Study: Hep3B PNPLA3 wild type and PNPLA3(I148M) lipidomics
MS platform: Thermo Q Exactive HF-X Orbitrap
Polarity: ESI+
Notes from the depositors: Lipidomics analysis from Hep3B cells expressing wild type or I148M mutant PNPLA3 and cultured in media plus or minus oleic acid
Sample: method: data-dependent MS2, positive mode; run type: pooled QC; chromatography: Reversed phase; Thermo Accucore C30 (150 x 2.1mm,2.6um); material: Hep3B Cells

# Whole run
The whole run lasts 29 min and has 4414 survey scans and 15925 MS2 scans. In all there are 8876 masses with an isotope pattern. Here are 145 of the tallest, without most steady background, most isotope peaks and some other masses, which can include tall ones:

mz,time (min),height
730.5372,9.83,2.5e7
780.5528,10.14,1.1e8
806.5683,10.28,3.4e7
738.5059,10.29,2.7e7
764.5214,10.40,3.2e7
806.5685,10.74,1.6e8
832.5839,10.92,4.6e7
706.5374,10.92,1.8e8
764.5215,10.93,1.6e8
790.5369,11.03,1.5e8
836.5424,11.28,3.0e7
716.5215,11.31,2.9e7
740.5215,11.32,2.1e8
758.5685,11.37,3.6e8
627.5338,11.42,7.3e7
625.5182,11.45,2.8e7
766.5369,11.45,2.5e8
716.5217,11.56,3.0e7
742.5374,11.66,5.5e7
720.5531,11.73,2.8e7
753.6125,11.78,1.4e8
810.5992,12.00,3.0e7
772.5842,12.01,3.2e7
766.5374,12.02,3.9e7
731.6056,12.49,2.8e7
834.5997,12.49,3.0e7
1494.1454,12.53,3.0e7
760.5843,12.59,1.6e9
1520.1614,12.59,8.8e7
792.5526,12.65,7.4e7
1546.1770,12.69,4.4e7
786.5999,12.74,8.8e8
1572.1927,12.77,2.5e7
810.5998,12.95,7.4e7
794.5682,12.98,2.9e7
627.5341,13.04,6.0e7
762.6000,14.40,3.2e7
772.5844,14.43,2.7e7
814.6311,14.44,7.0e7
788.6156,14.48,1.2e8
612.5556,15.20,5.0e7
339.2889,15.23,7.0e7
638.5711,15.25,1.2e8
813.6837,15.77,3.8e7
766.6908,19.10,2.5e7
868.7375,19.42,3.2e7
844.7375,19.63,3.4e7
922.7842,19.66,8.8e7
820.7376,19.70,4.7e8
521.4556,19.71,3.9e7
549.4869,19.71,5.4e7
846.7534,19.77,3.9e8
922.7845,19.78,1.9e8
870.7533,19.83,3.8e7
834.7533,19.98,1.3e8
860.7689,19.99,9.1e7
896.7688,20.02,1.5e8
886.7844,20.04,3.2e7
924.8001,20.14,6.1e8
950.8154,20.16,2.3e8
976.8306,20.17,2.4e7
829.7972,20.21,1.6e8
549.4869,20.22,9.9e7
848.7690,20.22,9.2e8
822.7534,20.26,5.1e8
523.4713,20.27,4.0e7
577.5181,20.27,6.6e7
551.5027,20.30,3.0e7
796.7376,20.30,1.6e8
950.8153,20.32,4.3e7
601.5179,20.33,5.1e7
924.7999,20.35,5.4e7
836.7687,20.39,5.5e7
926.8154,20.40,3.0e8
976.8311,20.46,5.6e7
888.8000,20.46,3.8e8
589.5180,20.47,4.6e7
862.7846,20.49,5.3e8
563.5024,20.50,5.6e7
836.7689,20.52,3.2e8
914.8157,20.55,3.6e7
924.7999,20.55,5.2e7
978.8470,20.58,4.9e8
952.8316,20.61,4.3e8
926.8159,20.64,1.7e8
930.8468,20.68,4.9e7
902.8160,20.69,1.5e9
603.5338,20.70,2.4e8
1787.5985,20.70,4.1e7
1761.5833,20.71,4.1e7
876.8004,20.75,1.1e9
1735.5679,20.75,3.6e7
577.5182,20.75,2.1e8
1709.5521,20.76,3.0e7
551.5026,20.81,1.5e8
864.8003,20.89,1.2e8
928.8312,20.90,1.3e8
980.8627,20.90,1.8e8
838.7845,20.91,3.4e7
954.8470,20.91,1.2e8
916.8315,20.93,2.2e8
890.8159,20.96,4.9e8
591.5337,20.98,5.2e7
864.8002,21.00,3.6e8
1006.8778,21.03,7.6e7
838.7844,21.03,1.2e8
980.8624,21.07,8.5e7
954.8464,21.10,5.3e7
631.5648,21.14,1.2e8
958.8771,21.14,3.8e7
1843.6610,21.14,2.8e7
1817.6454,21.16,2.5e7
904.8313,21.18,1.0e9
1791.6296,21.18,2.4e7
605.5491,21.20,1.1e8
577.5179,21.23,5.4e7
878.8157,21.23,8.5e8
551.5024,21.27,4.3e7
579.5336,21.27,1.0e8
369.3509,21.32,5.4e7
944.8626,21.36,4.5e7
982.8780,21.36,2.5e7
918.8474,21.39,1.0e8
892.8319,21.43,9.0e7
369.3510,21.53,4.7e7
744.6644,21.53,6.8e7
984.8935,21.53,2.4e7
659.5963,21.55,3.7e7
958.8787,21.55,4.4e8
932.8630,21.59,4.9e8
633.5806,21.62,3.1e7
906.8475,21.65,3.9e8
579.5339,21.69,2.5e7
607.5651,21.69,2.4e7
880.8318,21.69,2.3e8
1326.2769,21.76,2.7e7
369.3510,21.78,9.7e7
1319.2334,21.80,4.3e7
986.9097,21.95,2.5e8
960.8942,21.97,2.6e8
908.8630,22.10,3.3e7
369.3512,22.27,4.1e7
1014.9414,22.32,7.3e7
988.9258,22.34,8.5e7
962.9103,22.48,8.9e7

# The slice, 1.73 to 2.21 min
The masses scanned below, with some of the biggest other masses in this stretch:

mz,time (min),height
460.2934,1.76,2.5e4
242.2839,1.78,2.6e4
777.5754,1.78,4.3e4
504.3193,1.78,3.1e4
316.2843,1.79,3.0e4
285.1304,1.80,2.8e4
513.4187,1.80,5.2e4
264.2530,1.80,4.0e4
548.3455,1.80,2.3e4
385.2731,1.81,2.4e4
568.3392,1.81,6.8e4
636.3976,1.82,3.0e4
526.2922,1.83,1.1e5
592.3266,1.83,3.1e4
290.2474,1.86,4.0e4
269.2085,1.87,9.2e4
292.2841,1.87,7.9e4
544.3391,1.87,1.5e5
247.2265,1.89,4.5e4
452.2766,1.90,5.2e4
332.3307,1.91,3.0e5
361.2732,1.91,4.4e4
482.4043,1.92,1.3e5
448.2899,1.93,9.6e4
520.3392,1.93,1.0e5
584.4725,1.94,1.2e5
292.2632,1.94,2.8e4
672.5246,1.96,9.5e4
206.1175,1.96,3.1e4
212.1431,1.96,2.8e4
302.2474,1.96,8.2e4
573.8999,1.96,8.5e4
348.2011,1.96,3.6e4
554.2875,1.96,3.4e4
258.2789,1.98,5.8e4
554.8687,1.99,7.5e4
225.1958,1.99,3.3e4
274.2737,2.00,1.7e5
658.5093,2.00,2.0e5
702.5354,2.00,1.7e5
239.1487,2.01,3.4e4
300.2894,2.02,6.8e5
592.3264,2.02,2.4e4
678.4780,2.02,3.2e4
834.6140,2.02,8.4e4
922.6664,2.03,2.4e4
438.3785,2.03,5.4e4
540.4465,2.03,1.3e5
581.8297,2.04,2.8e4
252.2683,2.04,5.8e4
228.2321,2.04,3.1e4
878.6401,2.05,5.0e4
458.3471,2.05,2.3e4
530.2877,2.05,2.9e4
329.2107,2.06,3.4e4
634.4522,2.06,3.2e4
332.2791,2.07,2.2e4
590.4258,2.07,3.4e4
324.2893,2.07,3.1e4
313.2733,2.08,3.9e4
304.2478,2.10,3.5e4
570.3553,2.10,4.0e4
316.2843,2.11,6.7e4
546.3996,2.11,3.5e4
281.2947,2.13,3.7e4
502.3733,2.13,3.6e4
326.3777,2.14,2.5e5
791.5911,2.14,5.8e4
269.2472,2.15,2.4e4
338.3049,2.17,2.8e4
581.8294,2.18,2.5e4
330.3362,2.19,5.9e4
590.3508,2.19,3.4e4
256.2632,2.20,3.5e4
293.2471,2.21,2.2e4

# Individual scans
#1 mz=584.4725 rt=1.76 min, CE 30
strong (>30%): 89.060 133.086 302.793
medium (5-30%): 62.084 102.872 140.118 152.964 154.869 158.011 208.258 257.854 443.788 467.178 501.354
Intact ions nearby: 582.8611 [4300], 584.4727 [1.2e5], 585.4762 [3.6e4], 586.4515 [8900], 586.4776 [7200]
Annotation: C30H66NO9+; most likely C30H62O9 as [M+NH4]+. No structure assigned. Some main peaks are unassigned, so the spectrum may be mixed.

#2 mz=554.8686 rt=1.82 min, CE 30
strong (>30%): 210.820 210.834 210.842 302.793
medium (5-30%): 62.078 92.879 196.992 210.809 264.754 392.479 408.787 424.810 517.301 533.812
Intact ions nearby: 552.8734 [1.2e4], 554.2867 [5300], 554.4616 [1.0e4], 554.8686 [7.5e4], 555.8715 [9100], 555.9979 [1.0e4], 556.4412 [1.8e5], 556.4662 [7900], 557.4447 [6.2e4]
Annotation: Likely inorganic or metal-containing ion. (p = 0.65)

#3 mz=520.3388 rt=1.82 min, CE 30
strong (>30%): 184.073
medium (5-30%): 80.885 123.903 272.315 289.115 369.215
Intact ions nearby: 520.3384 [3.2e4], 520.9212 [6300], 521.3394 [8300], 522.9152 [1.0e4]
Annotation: Tentatively the lipid LPC 18:2 (C26H50NO7P, [M+H]+).

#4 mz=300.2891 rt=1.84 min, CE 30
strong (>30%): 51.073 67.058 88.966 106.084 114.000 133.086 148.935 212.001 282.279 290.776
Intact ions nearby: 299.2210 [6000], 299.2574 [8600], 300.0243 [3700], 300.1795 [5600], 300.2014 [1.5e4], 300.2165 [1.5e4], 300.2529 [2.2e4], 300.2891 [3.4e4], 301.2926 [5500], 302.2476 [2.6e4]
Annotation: The ion is C18H38NO2+. Some main peaks are unassigned, so the spectrum may be mixed. The spectrum may be mixed.

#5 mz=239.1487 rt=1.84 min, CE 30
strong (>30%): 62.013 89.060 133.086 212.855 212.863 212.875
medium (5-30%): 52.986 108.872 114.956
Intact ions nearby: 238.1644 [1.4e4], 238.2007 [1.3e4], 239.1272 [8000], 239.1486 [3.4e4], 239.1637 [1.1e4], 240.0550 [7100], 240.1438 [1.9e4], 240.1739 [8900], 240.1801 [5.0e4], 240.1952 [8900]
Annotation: Tentative composition C10H23O6+. This scan alone may not settle the call. Some main peaks are unassigned, so the spectrum may be mixed.

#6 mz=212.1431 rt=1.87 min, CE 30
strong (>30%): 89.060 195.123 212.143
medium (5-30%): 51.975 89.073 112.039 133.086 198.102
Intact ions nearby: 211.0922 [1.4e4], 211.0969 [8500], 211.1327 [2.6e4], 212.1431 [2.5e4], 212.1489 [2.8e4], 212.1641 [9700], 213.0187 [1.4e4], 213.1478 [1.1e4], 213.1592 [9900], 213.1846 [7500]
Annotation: Unknown. The spectrum may be mixed.

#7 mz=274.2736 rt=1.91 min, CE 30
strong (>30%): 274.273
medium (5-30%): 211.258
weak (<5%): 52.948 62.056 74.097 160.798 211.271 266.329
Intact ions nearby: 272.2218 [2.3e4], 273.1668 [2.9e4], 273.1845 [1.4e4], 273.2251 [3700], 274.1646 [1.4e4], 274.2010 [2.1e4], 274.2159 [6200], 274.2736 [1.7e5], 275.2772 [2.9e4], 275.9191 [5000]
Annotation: Tentative composition C16H36NO2+.

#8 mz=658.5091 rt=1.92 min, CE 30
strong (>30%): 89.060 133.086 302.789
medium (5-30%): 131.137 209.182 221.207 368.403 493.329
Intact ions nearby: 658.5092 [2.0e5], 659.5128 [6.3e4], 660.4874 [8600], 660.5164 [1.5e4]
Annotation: Tentative composition C33H72NO11+. (p = 0.69).
Possible structures for C33H68O11 [M+NH4]+ (probability): C13-Alcohol-10-ethoxylate, CCCCCCCCCCCCCOCCOCCOCCOCCOCCOCCOCCOCCOCCOCCO 16%; something else 84%
Peak formulas, by exact mass: 133.086 = C6H13O3+; 89.060 = C4H9O2+

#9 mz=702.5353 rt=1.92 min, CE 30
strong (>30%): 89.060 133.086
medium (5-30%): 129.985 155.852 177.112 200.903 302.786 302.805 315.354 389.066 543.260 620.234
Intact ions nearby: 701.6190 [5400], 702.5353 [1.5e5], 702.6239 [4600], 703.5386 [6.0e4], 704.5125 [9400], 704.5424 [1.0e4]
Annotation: Tentative composition C35H76NO12+. The call may need more than this one scan. (p = 0.78).
Possible structures for C35H72O12 [M+NH4]+ (probability): CCCCCCCCCCCCCOCCOCCOCCOCCOCCOCCOCCOCCOCCOCCOCCO 28%; CC(C)CCCCCCCCCCOCCOCCOCCOCCOCCOCCOCCOCCOCCOCCOCCO 5%; something else 67%
Peak formulas, by exact mass: 177.112 = C8H17O4+; 133.086 = C6H13O3+; 89.060 = C4H9O2+

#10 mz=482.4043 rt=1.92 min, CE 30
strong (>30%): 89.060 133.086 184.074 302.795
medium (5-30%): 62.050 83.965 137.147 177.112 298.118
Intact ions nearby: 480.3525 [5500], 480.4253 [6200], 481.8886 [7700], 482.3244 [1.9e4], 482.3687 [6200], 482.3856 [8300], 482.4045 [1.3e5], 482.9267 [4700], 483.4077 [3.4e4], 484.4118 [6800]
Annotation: No annotation.

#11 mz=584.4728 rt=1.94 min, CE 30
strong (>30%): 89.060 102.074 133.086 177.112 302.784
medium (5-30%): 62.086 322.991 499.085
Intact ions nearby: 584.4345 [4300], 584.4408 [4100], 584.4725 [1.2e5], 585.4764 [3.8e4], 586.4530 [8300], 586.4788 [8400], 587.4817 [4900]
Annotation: Tentative composition C30H66NO9+. This scan alone may not settle the call. (p = 0.73).
Possible structures for C30H62O9 [M+NH4]+ (probability): CCCCCCCCCCCCCCOCCOCCOCCOCCOCCOCCOCCOCCO 24%; something else 76%
Peak formulas, by exact mass: 177.112 = C8H17O4+; 133.086 = C6H13O3+; 89.060 = C4H9O2+

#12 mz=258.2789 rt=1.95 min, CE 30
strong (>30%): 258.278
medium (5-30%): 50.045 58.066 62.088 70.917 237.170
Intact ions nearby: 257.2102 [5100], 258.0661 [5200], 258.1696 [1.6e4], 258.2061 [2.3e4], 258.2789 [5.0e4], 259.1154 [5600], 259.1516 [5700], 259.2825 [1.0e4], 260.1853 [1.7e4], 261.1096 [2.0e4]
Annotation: Tentative composition C16H36NO+.

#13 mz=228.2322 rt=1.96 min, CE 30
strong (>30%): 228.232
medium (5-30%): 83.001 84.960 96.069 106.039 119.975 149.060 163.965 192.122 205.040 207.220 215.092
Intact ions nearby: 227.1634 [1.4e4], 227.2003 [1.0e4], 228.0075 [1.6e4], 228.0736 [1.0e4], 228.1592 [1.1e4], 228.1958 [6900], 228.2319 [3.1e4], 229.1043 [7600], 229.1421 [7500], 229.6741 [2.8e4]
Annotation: Tentative composition C14H30NO+. The call may need more than this one scan. Some main peaks are unassigned, so the spectrum may be mixed. The spectrum may be mixed.

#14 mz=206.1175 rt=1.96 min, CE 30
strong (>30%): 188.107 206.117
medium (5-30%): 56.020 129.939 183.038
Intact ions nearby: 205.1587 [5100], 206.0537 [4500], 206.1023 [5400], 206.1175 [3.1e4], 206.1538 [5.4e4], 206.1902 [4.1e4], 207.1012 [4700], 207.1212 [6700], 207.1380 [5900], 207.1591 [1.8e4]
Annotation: Tentative composition C12H16NO2+. The spectrum may be mixed.

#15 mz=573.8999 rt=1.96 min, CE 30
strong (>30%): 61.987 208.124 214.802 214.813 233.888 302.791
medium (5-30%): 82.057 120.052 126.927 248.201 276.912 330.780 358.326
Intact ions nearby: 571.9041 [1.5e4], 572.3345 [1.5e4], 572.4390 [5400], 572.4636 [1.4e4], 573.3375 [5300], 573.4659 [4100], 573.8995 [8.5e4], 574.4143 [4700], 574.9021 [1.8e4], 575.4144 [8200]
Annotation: Likely inorganic or metal-containing ion. (p = 0.65)

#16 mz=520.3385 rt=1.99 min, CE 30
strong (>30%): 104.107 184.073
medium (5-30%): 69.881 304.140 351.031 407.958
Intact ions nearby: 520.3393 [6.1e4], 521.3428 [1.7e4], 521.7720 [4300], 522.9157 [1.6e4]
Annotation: LPC 18:2, C26H50NO7P, [M+H]+; lysophosphatidylcholine by its class-specific fragments.
Peak formulas, by exact mass: 184.073 = C5H15NO4P+; 104.107 = C5H14NO+

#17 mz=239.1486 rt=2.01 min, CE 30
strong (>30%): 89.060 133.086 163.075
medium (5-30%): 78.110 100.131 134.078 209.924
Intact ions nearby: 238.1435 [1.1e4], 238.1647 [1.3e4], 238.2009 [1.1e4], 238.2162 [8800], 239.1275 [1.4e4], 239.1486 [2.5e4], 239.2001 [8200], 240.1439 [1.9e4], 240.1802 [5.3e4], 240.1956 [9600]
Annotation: [M+H]+ of C10H22O6; best candidate, uncertain: pentaethylene glycol, OCCOCCOCCOCCOCCO. This scan alone may not settle the call. (p = 0.50) The spectrum may be mixed.
Possible structures for C10H22O6 [M+H]+ (probability): pentaethylene glycol, OCCOCCOCCOCCOCCO 50%; something else 50%
Peak formulas, by exact mass: 133.086 = C6H13O3+; 89.060 = C4H9O2+

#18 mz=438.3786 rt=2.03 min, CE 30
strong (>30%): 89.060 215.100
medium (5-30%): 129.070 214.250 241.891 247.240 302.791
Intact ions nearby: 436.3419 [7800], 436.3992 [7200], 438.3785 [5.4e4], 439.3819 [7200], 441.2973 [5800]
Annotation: No confident match or formula.

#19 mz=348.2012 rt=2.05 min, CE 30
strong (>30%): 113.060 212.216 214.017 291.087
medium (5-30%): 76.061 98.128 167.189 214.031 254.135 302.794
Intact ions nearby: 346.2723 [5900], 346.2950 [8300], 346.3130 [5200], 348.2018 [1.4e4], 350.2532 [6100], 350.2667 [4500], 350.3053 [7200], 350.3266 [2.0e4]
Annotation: Tentative composition C16H30NO7+. Some main peaks are unassigned, so the spectrum may be mixed.

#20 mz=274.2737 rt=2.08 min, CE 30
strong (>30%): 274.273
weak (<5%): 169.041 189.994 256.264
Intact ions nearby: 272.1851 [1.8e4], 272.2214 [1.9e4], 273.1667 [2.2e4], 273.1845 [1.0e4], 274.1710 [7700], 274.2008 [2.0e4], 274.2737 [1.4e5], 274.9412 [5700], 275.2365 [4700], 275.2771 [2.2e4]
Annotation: Tentative composition C16H36NO2+.

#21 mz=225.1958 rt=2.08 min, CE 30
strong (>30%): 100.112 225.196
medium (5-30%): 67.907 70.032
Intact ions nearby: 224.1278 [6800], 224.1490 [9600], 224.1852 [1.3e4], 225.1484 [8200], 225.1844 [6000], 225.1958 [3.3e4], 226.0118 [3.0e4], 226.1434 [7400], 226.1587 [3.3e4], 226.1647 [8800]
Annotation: C13H25N2O+; most likely C13H24N2O as [M+H]+. No structure assigned. (p = 0.73).
Possible structures for C13H24N2O [M+H]+ (probability): Dicyclohexylurea, O=C(NC1CCCCC1)NC1CCCCC1 26%; something else 74%
Peak formulas, by exact mass: 225.196 = C13H25N2O+ precursor; 100.112 = C6H14N+

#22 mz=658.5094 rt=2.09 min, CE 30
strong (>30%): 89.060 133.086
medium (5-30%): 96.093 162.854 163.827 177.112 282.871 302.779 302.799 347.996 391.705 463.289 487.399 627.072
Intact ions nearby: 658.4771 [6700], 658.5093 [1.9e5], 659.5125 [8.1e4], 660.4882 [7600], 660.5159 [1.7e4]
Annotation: C33H72NO11+; most likely C33H68O11 as [M+NH4]+. No structure assigned. (p = 0.74).
Possible structures for C33H68O11 [M+NH4]+ (probability): C13-Alcohol-10-ethoxylate, CCCCCCCCCCCCCOCCOCCOCCOCCOCCOCCOCCOCCOCCOCCO 16%; something else 84%
Peak formulas, by exact mass: 177.112 = C8H17O4+; 133.086 = C6H13O3+; 89.060 = C4H9O2+

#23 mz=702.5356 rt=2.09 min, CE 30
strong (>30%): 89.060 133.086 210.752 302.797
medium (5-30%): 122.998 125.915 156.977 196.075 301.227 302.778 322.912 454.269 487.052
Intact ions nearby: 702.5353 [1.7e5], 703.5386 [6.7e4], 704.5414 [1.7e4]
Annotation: Unknown.

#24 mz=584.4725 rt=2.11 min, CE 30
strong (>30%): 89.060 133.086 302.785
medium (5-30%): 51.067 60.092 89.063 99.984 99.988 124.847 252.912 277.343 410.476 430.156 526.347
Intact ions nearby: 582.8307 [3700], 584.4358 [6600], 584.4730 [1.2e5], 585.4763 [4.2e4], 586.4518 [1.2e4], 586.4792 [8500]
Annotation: Tentative composition C30H66NO9+. Some main peaks are unassigned, so the spectrum may be mixed.

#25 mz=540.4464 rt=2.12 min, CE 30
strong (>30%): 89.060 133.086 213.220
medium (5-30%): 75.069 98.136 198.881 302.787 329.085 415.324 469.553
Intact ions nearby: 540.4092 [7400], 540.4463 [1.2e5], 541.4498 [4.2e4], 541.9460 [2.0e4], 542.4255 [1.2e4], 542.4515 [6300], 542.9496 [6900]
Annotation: Tentative composition C28H62NO8+.

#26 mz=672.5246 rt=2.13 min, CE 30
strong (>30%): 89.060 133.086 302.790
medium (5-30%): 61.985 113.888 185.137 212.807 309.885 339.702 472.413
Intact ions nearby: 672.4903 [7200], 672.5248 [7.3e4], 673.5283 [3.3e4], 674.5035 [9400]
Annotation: Tentative composition C34H74NO11+. Some main peaks are unassigned, so the spectrum may be mixed.

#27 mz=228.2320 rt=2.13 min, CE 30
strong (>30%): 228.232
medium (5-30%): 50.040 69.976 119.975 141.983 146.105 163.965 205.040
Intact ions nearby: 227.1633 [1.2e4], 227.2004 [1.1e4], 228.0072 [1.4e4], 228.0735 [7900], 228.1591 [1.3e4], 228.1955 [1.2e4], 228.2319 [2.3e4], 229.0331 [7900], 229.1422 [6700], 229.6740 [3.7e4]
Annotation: Tentative composition C14H30NO+. The call may need more than this one scan. Some main peaks are unassigned, so the spectrum may be mixed. The spectrum may be mixed.

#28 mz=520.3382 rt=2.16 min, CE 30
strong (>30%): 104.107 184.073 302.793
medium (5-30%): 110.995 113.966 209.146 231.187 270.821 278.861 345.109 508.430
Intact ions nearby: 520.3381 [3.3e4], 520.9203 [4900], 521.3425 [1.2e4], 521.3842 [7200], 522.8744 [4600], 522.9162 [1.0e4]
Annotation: [M+H]+ of LPC 18:2, C26H50NO7P (rule-based lipid annotation). Double-bond position and branching are not determined.
Peak formulas, by exact mass: 184.073 = C5H15NO4P+; 110.995 = C4HNO3+•; 104.107 = C5H14NO+

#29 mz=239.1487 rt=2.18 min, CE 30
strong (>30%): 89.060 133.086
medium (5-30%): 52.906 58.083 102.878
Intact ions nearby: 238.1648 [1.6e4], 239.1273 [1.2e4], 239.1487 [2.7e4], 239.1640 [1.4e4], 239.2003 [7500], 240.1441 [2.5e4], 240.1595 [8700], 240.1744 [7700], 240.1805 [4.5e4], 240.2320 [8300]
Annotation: [M+H]+ of C10H22O6; best candidate, uncertain: pentaethylene glycol, OCCOCCOCCOCCOCCO. (p = 0.54) The spectrum may be mixed.
Possible structures for C10H22O6 [M+H]+ (probability): pentaethylene glycol, OCCOCCOCCOCCOCCO 54%; something else 46%
Peak formulas, by exact mass: 133.086 = C6H13O3+; 89.060 = C4H9O2+

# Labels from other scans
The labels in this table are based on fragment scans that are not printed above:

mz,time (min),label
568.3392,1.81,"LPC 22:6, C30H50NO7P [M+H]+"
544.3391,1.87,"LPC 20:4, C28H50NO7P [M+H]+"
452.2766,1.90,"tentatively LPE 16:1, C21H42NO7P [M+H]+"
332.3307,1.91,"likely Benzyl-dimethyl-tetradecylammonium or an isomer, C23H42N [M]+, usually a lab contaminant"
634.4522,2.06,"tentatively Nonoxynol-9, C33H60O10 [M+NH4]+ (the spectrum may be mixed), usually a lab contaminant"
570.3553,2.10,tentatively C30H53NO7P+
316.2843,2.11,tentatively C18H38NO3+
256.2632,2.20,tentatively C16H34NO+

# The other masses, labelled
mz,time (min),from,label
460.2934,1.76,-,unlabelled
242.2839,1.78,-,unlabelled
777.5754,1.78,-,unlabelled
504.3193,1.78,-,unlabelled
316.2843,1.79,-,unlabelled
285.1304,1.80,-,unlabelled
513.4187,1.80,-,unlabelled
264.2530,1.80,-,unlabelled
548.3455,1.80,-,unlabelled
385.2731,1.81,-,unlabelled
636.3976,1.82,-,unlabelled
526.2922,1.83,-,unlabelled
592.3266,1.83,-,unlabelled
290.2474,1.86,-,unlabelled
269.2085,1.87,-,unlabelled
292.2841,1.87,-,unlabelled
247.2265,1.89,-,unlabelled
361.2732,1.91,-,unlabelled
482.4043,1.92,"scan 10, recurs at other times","unlabelled (perhaps background, or a peak's tail)"
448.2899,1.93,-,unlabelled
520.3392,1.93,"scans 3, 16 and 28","LPC 18:2, C26H50NO7P [M+H]+"
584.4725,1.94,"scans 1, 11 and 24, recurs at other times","probably C30H62O9 [M+NH4]+ (the spectrum may be mixed) (perhaps background, or a peak's tail)"
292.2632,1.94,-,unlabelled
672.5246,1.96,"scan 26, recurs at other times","tentatively C34H74NO11+ (the spectrum may be mixed) (perhaps background, or a peak's tail)"
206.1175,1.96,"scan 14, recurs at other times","tentatively C12H16NO2+ (the spectrum may be mixed) (perhaps background, or a peak's tail)"
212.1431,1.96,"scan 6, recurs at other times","unlabelled (perhaps background, or a peak's tail)"
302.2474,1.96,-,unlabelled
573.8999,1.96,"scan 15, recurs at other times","probably an inorganic or metal-containing ion (perhaps background, or a peak's tail)"
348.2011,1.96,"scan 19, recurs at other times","tentatively C16H30NO7+ (the spectrum may be mixed) (perhaps background, or a peak's tail)"
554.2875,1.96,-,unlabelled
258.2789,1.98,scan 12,tentatively C16H36NO+
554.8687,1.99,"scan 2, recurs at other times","probably an inorganic or metal-containing ion (perhaps background, or a peak's tail)"
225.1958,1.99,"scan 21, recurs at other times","probably C13H24N2O [M+H]+ (perhaps background, or a peak's tail)"
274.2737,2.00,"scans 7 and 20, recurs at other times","tentatively C16H36NO2+ (perhaps background, or a peak's tail)"
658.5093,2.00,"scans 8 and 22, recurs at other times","probably C33H68O11 [M+NH4]+ (perhaps background, or a peak's tail)"
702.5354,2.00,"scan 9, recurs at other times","tentatively C35H76NO12+ (perhaps background, or a peak's tail)"
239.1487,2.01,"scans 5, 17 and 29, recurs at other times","tentatively pentaethylene glycol, C10H22O6 [M+H]+ (the spectrum may be mixed), usually a lab contaminant (perhaps background, or a peak's tail)"
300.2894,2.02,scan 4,probably C18H38NO2+ (the spectrum may be mixed)
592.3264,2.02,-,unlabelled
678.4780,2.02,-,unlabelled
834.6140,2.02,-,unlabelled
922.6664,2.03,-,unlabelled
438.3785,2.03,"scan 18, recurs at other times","unlabelled (perhaps background, or a peak's tail)"
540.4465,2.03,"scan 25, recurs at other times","tentatively C28H62NO8+ (perhaps background, or a peak's tail)"
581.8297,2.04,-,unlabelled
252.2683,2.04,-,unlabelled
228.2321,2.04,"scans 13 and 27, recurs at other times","tentatively C14H30NO+ (the spectrum may be mixed) (perhaps background, or a peak's tail)"
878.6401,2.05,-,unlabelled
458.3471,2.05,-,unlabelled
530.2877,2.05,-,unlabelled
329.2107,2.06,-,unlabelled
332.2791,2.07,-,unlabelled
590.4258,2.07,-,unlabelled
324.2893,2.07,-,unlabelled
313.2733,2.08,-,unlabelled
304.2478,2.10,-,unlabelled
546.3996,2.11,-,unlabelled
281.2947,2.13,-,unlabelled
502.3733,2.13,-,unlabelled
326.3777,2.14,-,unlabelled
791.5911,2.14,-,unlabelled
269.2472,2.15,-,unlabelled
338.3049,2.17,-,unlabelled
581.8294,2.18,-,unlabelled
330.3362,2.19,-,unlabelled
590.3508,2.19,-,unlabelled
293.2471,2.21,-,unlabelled